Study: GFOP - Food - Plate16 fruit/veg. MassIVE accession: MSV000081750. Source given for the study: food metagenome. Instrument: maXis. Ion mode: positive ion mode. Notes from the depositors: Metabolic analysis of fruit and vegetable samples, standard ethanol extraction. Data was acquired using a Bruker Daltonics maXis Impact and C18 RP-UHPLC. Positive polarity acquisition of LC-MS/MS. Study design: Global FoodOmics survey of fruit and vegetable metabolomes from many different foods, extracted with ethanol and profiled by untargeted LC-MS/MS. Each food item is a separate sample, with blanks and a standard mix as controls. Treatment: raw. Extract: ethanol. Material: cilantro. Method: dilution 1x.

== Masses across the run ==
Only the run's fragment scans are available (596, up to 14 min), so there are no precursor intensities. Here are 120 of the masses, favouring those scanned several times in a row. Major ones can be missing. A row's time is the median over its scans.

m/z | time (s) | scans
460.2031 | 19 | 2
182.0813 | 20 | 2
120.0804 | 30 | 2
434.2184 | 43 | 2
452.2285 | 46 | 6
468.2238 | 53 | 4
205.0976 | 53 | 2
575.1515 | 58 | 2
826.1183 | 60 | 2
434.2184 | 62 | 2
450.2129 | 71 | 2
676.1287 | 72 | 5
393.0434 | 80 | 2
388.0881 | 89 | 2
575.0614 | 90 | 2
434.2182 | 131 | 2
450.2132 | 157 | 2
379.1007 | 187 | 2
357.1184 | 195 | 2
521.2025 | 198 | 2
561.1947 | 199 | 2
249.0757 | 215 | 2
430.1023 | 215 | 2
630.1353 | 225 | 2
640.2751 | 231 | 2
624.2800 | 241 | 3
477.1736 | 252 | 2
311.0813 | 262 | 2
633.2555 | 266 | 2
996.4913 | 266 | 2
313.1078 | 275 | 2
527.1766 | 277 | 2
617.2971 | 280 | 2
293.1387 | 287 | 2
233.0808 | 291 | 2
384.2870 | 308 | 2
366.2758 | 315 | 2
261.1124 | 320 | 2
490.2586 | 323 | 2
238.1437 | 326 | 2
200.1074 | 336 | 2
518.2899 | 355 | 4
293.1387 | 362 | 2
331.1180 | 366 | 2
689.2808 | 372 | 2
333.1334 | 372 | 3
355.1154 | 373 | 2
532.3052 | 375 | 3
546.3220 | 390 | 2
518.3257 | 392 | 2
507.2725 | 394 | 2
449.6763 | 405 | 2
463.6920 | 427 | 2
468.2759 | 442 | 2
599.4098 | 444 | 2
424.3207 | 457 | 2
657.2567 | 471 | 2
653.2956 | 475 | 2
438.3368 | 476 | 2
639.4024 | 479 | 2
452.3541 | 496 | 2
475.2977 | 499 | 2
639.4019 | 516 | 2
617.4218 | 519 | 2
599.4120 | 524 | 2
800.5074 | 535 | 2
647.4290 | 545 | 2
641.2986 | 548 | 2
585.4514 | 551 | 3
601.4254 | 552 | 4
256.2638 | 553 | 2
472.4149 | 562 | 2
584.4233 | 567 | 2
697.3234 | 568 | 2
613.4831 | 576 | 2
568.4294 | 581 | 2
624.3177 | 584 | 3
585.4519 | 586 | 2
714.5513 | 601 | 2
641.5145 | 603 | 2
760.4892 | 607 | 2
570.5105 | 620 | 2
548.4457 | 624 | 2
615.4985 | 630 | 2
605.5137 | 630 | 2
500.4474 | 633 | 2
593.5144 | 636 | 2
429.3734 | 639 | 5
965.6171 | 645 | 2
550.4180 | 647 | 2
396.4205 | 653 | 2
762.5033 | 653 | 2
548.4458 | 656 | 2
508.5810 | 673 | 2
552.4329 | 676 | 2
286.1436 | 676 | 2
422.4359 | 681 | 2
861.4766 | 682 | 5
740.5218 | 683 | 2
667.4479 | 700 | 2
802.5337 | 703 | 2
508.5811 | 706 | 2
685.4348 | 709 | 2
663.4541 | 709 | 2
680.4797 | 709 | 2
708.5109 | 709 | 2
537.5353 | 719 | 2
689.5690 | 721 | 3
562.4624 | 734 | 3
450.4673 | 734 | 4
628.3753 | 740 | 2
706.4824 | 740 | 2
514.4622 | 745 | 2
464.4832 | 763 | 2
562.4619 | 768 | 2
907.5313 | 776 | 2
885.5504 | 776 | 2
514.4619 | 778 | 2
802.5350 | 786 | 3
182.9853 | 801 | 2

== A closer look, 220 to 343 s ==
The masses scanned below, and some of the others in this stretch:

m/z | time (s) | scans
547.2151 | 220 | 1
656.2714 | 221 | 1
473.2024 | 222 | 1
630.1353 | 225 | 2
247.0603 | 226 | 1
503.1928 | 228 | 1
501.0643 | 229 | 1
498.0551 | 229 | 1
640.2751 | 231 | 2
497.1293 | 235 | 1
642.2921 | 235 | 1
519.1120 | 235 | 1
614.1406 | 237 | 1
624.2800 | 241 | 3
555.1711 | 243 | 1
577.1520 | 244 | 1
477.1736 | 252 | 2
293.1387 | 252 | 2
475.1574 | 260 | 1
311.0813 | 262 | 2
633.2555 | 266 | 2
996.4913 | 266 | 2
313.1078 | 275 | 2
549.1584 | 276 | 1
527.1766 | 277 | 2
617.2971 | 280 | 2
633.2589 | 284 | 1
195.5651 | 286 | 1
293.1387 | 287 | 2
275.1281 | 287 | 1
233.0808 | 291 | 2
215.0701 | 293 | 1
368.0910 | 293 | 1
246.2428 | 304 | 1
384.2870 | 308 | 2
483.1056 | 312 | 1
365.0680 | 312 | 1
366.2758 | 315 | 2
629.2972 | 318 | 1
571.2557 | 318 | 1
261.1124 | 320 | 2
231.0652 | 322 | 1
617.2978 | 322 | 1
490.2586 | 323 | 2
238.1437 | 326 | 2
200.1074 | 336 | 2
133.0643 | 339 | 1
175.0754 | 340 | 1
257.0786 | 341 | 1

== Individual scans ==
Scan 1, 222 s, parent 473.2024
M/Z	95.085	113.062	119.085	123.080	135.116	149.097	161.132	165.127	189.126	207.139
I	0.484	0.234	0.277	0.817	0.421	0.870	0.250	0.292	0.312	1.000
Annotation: Ion formula C22H33O11+; adduct and structure open. This scan alone may not settle the call.

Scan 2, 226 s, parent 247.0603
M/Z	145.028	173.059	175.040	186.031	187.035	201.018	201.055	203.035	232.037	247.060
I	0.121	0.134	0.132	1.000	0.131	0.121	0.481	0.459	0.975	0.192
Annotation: Mass differences fit CH2O2 to 201.055, C2H6O to 201.018, C2H2O3 to 173.059. No confident formula. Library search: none.

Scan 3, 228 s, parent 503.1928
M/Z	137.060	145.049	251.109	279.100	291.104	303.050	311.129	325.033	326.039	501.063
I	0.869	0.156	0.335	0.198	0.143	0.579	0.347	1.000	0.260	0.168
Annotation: Best ion formula, uncertain: C26H31O10+. This scan alone may not settle the call.

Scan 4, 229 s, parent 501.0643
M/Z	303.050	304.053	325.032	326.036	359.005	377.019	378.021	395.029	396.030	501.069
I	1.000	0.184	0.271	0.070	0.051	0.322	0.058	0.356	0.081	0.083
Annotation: [M+Na]+ of C21H18O13; a weak lead is Quercetin-3-O-glucuronide, O=C(O)C1OC(Oc2c(-c3ccc(O)c(O)c3)oc3cc(O)cc(O)c3c2=O)C(O)C(O)C1O or something close to it. (p = 0.62). Likely class: Flavonoids.
Assigned peaks: 303.050 C15H11O7+
Chance of each structure for C21H18O13 [M+Na]+: Quercetin-3-O-glucuronide, O=C(O)C1OC(Oc2c(-c3ccc(O)c(O)c3)oc3cc(O)cc(O)c3c2=O)C(O)C(O)C1O: 30%; Hypolaetin 8-glucuronide, O=C(O)C1OC(Oc2c(O)cc(O)c3c(=O)cc(-c4ccc(O)c(O)c4)oc23)C(O)C(O)C1O: 7%; O=C(O)C1OC(Oc2cc3oc(-c4ccc(O)c(O)c4)cc(=O)c3c(O)c2O)C(O)C(O)C1O: 5%; something else: 58%

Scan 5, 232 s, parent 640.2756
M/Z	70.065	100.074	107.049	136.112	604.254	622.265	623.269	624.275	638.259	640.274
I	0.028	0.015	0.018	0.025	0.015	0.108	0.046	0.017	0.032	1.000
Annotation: Mass differences fit H2O to 622.265, 2 H2O to 604.254. By mass alone: 136.112 C9H14N+, 107.049 C7H7O+, 70.065 C4H8N+. Possible markers: 70.065 (proline immonium). No confident formula. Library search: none.

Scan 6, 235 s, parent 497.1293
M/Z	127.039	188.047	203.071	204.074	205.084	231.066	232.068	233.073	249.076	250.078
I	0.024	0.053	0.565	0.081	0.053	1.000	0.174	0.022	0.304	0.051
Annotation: Best ion formula, uncertain: C22H25O13+. Another ion of the same compound would help confirm this. (p = 0.87).
Assigned peaks: 249.076 C13H13O5+; 231.066 C13H11O4+

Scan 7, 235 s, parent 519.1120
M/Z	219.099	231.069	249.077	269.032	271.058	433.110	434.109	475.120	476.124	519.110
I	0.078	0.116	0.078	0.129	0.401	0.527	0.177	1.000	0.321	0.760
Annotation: Best ion formula, uncertain: C22H24NaO13+. (p = 0.89).
Assigned peaks: 519.110 precursor; 475.120 C21H24NaO11+ loss of CO2; 433.110 C19H22NaO10+ loss of C3H2O3; 219.099 C11H16NaO3+

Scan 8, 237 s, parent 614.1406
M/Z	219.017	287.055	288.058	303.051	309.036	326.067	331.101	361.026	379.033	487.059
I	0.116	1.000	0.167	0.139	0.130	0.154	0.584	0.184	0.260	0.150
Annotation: No confident formula. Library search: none.

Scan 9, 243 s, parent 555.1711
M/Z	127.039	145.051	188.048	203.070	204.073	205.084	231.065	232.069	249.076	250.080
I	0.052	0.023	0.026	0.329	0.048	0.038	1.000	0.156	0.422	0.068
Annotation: Ion formula C25H31O14+; adduct and structure open. (p = 0.99).
Assigned peaks: 249.076 C13H13O5+; 231.065 C13H11O4+; 203.070 C12H11O3+; 127.039 C6H7O3+

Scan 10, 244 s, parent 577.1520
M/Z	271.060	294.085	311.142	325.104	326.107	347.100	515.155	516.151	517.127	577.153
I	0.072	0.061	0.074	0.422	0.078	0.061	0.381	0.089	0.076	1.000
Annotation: Ion formula C25H30NaO14+; adduct and structure open. Another ion of the same compound would help confirm this.

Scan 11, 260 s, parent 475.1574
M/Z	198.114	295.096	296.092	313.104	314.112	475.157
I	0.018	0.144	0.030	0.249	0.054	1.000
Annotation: Ion C22H28NaO10+, likely [M+Na]+ of C22H28O10; structure open. (p = 0.74).
Assigned peaks: 475.157 precursor; 314.112 C16H19NaO5+•; 313.104 C16H18NaO5+

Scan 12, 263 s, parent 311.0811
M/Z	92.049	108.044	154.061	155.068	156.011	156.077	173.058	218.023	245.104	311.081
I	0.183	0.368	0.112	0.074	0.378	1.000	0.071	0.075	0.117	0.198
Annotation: Likely Sulfadimethoxine, COc1cc(NS(=O)(=O)c2ccc(N)cc2)nc(OC)n1 (C12H14N4O4S, [M+H]+). (p = 0.79). Likely class: Benzene and substituted derivatives.
Assigned peaks: 311.081 precursor; 218.023 C6H8N3O4S+ from *S(=O)(=O)Nc1cc(OC)nc(OC)n1; 156.077 C6H10N3O2+ from *Nc1cc(OC)nc(OC)n1; 156.011 C6H6NO2S+ from *S(=O)(=O)c1ccc(N)cc1; 154.061 C6H8N3O2+ from *Nc1cc(OC)nc(OC)n1; 108.044 C6H6NO+; 92.049 C6H6N+ from *c1ccc(N)cc1
Chance of each structure for C12H14N4O4S [M+H]+: Sulfadimethoxine, COc1cc(NS(=O)(=O)c2ccc(N)cc2)nc(OC)n1: 79%; sulphamoprine, COc1cc(OC)nc(NS(=O)(=O)c2ccc(N)cc2)n1: 9%; Sulfadoxine, COc1ncnc(NS(=O)(=O)c2ccc(N)cc2)c1OC: 5%; something else: 7%

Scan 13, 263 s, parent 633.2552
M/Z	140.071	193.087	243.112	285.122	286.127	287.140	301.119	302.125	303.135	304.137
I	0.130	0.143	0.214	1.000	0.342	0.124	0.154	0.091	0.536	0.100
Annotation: Ion C33H37N4O9+, likely [M+H]+ of C33H36N4O9; structure open. This scan alone may not settle the call. (p = 0.72).
Assigned peaks: 303.135 C19H17N3O+•; 301.119 C19H15N3O+•; 287.140 C19H17N3+•; 285.122 C16H17N2O3+; 243.112 C14H15N2O2+; 140.071 C7H10NO2+

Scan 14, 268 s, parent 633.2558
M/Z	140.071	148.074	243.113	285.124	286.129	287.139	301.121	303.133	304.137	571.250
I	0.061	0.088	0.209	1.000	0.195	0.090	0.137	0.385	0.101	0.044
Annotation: Ion C33H37N4O9+, likely [M+H]+ of C33H36N4O9; structure open. (p = 0.76).
Assigned peaks: 303.133 C16H19N2O4+; 301.121 C21H17O2+; 287.139 C16H19N2O3+; 285.124 C19H15N3+•; 243.113 C14H15N2O2+; 140.071 C7H10NO2+

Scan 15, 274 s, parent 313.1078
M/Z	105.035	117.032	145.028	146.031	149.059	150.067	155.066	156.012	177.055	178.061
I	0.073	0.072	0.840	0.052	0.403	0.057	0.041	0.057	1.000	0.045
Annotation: Ion C18H17O5+, likely [M+H]+ of C18H16O5; structure open. (p = 0.86).
Assigned peaks: 177.055 C10H9O3+; 149.059 C9H9O2+; 145.028 C9H5O2+; 117.032 C8H5O+
Chance of each structure: phenacyl 3-(4-hydroxy-3-methoxyphenyl)prop-2-enoate, COc1cc(C=CC(=O)OCC(=O)c2ccccc2)ccc1O as [M+H]+: 17%; 2-Feruloyl-1-(4-Hydroxyphenyl)-1,2-ethanediol, COc1cc(C=CC(=O)OCC(O)c2ccc(O)cc2)ccc1O as [M+H-H2O]+: 9%; something else: 74%

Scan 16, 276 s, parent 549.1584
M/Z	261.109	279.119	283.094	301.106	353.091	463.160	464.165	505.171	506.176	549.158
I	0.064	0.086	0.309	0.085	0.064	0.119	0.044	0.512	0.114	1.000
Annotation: Ion C24H30NaO13+, likely [M+Na]+ of C24H30O13; structure open.

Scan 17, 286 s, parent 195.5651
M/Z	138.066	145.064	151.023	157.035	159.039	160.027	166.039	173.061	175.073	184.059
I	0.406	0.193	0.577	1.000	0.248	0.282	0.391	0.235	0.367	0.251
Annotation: No confident formula. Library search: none.

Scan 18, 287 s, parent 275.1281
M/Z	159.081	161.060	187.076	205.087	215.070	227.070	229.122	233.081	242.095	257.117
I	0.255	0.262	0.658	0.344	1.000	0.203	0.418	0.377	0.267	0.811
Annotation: Ion formula C16H19O4+; adduct and structure open. (p = 1.00).
Assigned peaks: 257.117 C16H17O3+ loss of H2O; 233.081 C13H13O4+ loss of C3H6; 229.122 C15H17O2+ loss of CH2O2; 227.070 C14H11O3+; 215.070 C13H11O3+ loss of C3H8O; 187.076 C12H11O2+ loss of C4H8O2; 161.060 C10H9O2+
Chance of each structure for C16H20O5 [M+H-H2O]+: Coriandrone B, COc1cc2c(c3c1CC(O)C(C)(C)O3)C(=O)OC(C)C2: 5%; Coriandrone A, COc1cc2c(c3c1CC(C(C)(C)O)O3)C(=O)OC(C)C2: 5%; something else: 90%

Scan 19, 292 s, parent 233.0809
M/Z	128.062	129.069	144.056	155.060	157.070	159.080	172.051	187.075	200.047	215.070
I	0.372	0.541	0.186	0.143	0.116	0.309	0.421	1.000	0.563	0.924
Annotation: Ion formula C13H13O4+; adduct and structure open. (p = 1.00).
Assigned peaks: 215.070 C13H11O3+ loss of H2O; 200.047 C12H8O3+•; 187.075 C12H11O2+ loss of CH2O2; 172.051 C11H8O2+•; 159.080 C11H11O+ loss of C2H2O3; 144.056 C10H8O+•; 129.069 C10H9+; 128.062 C10H8+•

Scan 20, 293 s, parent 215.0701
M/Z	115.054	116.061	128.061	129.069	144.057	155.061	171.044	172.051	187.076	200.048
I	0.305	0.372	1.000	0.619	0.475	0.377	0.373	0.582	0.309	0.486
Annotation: Ion formula C13H11O3+; adduct and structure open. (p = 1.00).
Assigned peaks: 172.051 C11H8O2+•; 171.044 C11H7O2+ loss of C2H4O; 144.057 C10H8O+•; 129.069 C10H9+ loss of C3H2O3; 128.061 C10H8+•; 116.061 C9H8+•; 115.054 C9H7+
Chance of each structure for C13H10O3 [M+H]+: 6-Methoxy-benzo[de]chromen-3-one, COc1ccc2c3c(cccc13)OCC2=O: 9%; 9-methoxy-7-methylidenefuro[3,2-g]chromene, C=C1C=Cc2cc3ccoc3c(OC)c2O1: 5%; COc1c2c(cc3ccc(=O)oc13)C=CC2 (in silico): 4%; something else: 82%

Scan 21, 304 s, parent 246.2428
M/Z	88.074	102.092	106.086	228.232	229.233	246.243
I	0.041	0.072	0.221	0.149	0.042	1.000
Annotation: Ion formula C14H32NO2+; adduct and structure open. (p = 1.00).
Assigned peaks: 246.243 precursor; 228.232 C14H30NO+ loss of H2O; 106.086 C4H12NO2+; 102.092 C5H12NO+
Chance of each structure: 2-[decyl(2-hydroxyethyl)amino]ethanol, CCCCCCCCCCN(CCO)CCO as [M+H]+: 43%; Myristic acid, CCCCCCCCCCCCCC(=O)O as [M+NH4]+: 8%; something else: 49%

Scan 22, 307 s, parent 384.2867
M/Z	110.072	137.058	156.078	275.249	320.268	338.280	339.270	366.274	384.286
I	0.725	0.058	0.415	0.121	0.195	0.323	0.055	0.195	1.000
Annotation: Mass differences fit H2O to 366.274, CH2O2 to 338.280. Ranked ion formulas (unconfirmed): C20H38N3O4+ 0.87. Top candidate: [M+H]+ of C20H37N3O4. Assuming C20H38N3O4+: assigned product ions: 366.274 C20H36N3O3+, 338.280 C19H36N3O2+, 320.268 C19H34N3O+, 110.072 C5H8N3+. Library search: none.

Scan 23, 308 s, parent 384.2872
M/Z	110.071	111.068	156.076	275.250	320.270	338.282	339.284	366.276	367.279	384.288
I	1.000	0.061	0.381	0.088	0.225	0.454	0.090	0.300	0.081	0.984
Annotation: Mass differences fit H2O to 366.276, CH2O2 + H2O to 320.270. By mass alone: 156.076 C6H10N3O2+, 110.071 C5H8N3+. Possible markers: 110.071 (histidine immonium). No confident formula. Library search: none.

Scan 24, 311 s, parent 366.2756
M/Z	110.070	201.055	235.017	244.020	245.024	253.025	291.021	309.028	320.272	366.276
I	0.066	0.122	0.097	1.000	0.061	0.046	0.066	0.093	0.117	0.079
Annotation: Ion formula C20H36N3O3+; adduct and structure open. This scan alone may not settle the call. Some main peaks are unassigned, so the spectrum may be mixed.

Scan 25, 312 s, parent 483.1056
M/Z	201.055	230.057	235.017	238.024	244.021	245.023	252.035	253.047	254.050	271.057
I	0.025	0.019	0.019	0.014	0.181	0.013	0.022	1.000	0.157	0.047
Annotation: Ion formula C26H20NaO8+; adduct and structure open. (p = 0.97).
Assigned peaks: 271.057 C13H12NaO5+; 253.047 C13H10NaO4+; 244.021 C9H8O8+•

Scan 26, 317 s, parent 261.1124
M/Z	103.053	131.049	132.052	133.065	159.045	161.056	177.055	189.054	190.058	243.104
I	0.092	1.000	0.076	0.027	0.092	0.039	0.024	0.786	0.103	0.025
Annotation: Ion C15H17O4+, likely [M+H]+ of C15H16O4; structure open. (p = 0.74). Likely class: Coumarins and derivatives.
Assigned peaks: 189.054 C11H9O3+ loss of C4H8O; 131.049 C9H7O+; 103.053 C8H7+
Chance of each structure: Meranzin, COc1ccc2ccc(=O)oc2c1CC(O)C(C)(C)O as [M+H-H2O]+: 13%; Isomeranzin, COc1ccc2ccc(=O)oc2c1CC(=O)C(C)C as [M+H]+: 9%; Meranzin, COc1ccc2ccc(=O)oc2c1CC1OC1(C)C as [M+H]+: 8%; something else: 70%

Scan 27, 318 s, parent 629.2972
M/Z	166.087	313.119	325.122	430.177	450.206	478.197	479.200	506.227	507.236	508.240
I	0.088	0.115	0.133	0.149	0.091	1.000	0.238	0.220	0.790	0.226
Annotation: [M+H]+ of C35H40N4O7; best candidate, uncertain: C=CC1=C(C)C(CC2=NC(=C3c4[nH]c(Cc5[nH]c(C=O)c(C)c5CC)c(C)c4C(=O)C3C(=O)OC)C(CCC(=O)O)C2C)NC1=O. (p = 0.65). Likely class: Tetrapyrroles and derivatives.
Assigned peaks: 506.227 C28H32N3O6+; 450.206 C30H28NO3+; 325.122 C23H17O2+; 313.119 C17H17N2O4+; 166.087 C9H12NO2+
Chance of each structure for C35H40N4O7 [M+H]+: C=CC1=C(C)C(CC2=NC(=C3c4[nH]c(Cc5[nH]c(C=O)c(C)c5CC)c(C)c4C(=O)C3C(=O)OC)C(CCC(=O)O)C2C)NC1=O: 65%; something else: 35%

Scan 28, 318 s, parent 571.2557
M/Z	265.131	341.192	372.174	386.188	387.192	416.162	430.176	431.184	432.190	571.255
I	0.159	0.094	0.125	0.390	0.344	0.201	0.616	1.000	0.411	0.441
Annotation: Best ion formula, uncertain: C32H35N4O6+. (p = 0.62).
Assigned peaks: 571.255 precursor; 432.190 C25H26N3O4+; 431.184 C27H27O5+; 430.176 C25H24N3O4+; 416.162 C29H22NO2+; 387.192 C21H27N2O5+; 386.188 C29H24N+; 372.174 C28H22N+; 265.131 C14H19NO4+•

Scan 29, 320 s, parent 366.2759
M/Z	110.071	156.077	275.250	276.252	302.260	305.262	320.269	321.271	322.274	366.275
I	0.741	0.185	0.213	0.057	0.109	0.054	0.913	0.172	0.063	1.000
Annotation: [M+H]+ of C20H35N3O3; probably C14:0 N-Acyl Histidine, CCCCCCCCCCCCCC(=O)NC(Cc1cnc[nH]1)C(=O)O or a near isomer. (p = 0.84). Likely class: Carboxylic acids and derivatives.
Assigned peaks: 366.275 precursor; 320.269 C19H34N3O+ loss of CH2O2; 156.077 C6H10N3O2+; 110.071 C5H8N3+
Chance of each structure for C20H35N3O3 [M+H]+: C14:0 N-Acyl Histidine, CCCCCCCCCCCCCC(=O)NC(Cc1cnc[nH]1)C(=O)O: 21%; something else: 79%

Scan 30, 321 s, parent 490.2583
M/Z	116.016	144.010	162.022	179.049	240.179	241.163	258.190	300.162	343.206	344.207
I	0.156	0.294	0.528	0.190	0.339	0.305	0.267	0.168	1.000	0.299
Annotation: No confident formula. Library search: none.

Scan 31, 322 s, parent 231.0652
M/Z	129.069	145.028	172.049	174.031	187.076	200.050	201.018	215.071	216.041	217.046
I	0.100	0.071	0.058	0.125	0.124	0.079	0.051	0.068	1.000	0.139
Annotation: Best ion formula, uncertain: C13H11O4+. The call may need more than this one scan. (p = 0.84).
Assigned peaks: 216.041 C12H8O4+•; 174.031 C10H6O3+•; 145.028 C9H5O2+ loss of C4H6O2; 129.069 C10H9+
Chance of each structure for C13H10O4 [M+H]+: 1-(4-methoxyfuro[2,3-f][1]benzofuran-8-yl)ethanone, COc1c2ccoc2c(C(C)=O)c2ccoc12: 7%; Coriandrin, COc1c2ccoc2cc2cc(C)oc(=O)c12: 6%; Visnagin, COc1c2ccoc2cc2oc(C)cc(=O)c12: 3%; something else: 84%

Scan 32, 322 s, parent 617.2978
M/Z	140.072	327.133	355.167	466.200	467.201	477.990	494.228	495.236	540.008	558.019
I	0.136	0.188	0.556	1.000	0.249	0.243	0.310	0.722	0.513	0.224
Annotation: Best ion formula, uncertain: C34H41N4O7+. (p = 0.55). Likely class: Tetrapyrroles and derivatives.
Assigned peaks: 494.228 C27H32N3O6+; 466.200 C30H28NO4+; 327.133 C18H19N2O4+

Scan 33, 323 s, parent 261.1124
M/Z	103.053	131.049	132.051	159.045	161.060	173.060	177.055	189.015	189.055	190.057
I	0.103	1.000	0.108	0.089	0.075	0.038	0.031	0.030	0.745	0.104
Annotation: Ion C15H17O4+, likely [M+H]+ of C15H16O4; structure open. (p = 0.74). Likely class: Coumarins and derivatives.
Assigned peaks: 189.055 C11H9O3+ loss of C4H8O; 161.060 C10H9O2+; 159.045 C10H7O2+; 131.049 C9H7O+
Chance of each structure: Meranzin, COc1ccc2ccc(=O)oc2c1CC(O)C(C)(C)O as [M+H-H2O]+: 13%; Isomeranzin, COc1ccc2ccc(=O)oc2c1CC(=O)C(C)C as [M+H]+: 9%; Meranzin, COc1ccc2ccc(=O)oc2c1CC1OC1(C)C as [M+H]+: 8%; something else: 70%

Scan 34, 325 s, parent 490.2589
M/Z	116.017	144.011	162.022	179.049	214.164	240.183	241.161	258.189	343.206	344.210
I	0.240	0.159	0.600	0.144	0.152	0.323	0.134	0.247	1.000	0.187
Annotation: No confident formula. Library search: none.

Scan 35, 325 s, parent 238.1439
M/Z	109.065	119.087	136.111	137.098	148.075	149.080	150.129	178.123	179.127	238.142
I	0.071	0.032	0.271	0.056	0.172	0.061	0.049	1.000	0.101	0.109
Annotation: Ion formula C13H20NO3+; adduct and structure open. This scan alone may not settle the call.

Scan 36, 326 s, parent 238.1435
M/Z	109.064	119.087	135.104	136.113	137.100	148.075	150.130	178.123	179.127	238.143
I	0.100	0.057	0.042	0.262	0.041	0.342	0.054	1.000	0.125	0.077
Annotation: Ion C13H20NO3+, likely [M+H]+ of C13H19NO3; structure open. This scan alone may not settle the call. (p = 0.83).
Assigned peaks: 238.143 precursor; 178.123 C11H16NO+ loss of C2H4O2; 148.075 C9H10NO+ loss of C4H10O2; 136.113 C9H14N+; 109.064 C7H9O+

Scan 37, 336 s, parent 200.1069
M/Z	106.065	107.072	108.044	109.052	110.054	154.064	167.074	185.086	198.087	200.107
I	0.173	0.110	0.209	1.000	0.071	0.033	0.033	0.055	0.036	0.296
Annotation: Ion C13H14NO+, likely [M+H]+ of C13H13NO; structure open. (p = 0.93). Likely class: Benzene and substituted derivatives. This scan alone may not settle the call.
Assigned peaks: 200.107 precursor; 109.052 C6H7NO+•; 108.044 C6H6NO+ loss of C7H8; 106.065 C7H8N+ loss of C6H6O

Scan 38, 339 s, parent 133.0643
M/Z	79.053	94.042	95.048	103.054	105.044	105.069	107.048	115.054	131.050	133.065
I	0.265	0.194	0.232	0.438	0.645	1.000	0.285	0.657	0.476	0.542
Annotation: Ion formula C9H9O+; adduct and structure open. (p = 0.99).
Assigned peaks: 133.065 precursor; 115.054 C9H7+ loss of H2O; 107.048 C7H7O+ loss of C2H2; 105.069 C8H9+ loss of CO; 103.054 C8H7+ loss of CH2O; 95.048 C6H7O+ loss of C3H2; 94.042 C6H6O+•
Chance of each structure for C9H8O [M+H]+: 2H-1-Benzopyran, C1=Cc2ccccc2OC1: 17%; 4-prop-2-ynylphenol, C#CCc1ccc(O)cc1: 8%; something else: 75%

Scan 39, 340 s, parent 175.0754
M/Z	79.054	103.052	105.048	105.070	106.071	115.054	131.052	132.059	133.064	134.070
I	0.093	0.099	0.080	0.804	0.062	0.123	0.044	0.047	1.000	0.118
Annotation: Ion formula C11H11O2+; adduct and structure open. (p = 1.00).
Assigned peaks: 133.064 C9H9O+ loss of C2H2O; 115.054 C9H7+ loss of C2H4O2; 105.070 C8H9+ loss of C3H2O2; 79.054 C6H7+ loss of C5H4O2

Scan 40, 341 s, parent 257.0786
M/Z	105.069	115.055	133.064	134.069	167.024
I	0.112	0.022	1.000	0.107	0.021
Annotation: [M+Na]+ of C13H14O4; best candidate, uncertain: 1'-Acetoxychavicol acetate, C=CC(OC(C)=O)c1ccc(OC(C)=O)cc1. (p = 0.62).
Assigned peaks: 133.064 C9H9O+; 105.069 C8H9+
Chance of each structure for C13H14O4 [M+Na]+: 1'-Acetoxychavicol acetate, C=CC(OC(C)=O)c1ccc(OC(C)=O)cc1: 62%; 4-hydroxy cinnamyl alcohol diacetate, CC(=O)OCC=Cc1ccc(OC(C)=O)cc1: 5%; something else: 33%

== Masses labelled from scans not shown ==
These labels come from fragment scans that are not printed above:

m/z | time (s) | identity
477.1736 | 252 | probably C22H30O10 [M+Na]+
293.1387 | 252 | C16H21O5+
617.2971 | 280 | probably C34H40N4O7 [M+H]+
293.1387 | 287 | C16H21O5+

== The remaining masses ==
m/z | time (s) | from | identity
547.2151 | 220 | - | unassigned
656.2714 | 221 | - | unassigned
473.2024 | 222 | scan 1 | probably C22H33O11+
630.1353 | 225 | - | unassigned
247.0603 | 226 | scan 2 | unassigned
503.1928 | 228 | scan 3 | tentatively C26H31O10+
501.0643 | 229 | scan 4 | tentatively Quercetin-3-O-glucuronide or an isomer, C21H18O13 [M+Na]+
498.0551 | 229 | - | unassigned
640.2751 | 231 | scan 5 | unassigned
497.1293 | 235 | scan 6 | tentatively C22H25O13+
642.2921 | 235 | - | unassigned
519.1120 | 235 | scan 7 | tentatively C22H24NaO13+
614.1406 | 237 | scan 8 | unassigned
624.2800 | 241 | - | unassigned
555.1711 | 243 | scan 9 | C25H31O14+
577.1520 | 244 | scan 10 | probably C25H30NaO14+
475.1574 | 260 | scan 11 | probably C22H28O10 [M+Na]+
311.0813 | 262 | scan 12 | likely Sulfadimethoxine, C12H14N4O4S [M+H]+, often an added standard
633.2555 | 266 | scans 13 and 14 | probably C33H36N4O9 [M+H]+
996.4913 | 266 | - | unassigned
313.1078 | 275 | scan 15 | probably C18H16O5 [M+H]+
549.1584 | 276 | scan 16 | probably C24H30O13 [M+Na]+
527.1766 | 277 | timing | probably [M+H]+ of the molecule that gives 549.1584 (C24H30O13)
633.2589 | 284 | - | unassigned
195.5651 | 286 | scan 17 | unassigned
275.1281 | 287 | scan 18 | C16H19O4+
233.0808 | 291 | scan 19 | C13H13O4+
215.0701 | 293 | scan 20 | C13H11O3+
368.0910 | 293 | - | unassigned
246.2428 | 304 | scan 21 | C14H32NO2+
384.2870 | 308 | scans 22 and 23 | unassigned
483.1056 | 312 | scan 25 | C26H20NaO8+
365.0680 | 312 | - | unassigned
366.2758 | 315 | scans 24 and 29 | likely C14:0 N-Acyl Histidine or an isomer, C20H35N3O3 [M+H]+
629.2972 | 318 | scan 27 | tentatively C=CC1=C(C)C(CC2=NC(=C3c4[nH]c(Cc5[nH]c(C=O)c(C)c5CC)c(C)c4C(=O)C3C(=O)OC)C(CCC(=O)O)C2C)NC1=O, C35H40N4O7 [M+H]+
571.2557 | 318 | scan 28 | tentatively C32H35N4O6+
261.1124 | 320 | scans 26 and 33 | probably C15H16O4 [M+H]+
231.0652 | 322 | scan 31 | tentatively C13H11O4+
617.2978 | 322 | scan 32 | tentatively C34H41N4O7+
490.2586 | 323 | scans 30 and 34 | unassigned
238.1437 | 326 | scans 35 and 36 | probably C13H19NO3 [M+H]+
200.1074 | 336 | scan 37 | probably C13H13NO [M+H]+
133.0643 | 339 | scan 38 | C9H9O+
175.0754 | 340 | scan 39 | C11H11O2+
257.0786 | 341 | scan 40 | tentatively 1'-Acetoxychavicol acetate, C13H14O4 [M+Na]+

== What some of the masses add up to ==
- At 276 s, 2 masses probably come from one molecule, C24H30O13: 549.1584 [M+Na]+ and 527.1766 [M+H]+.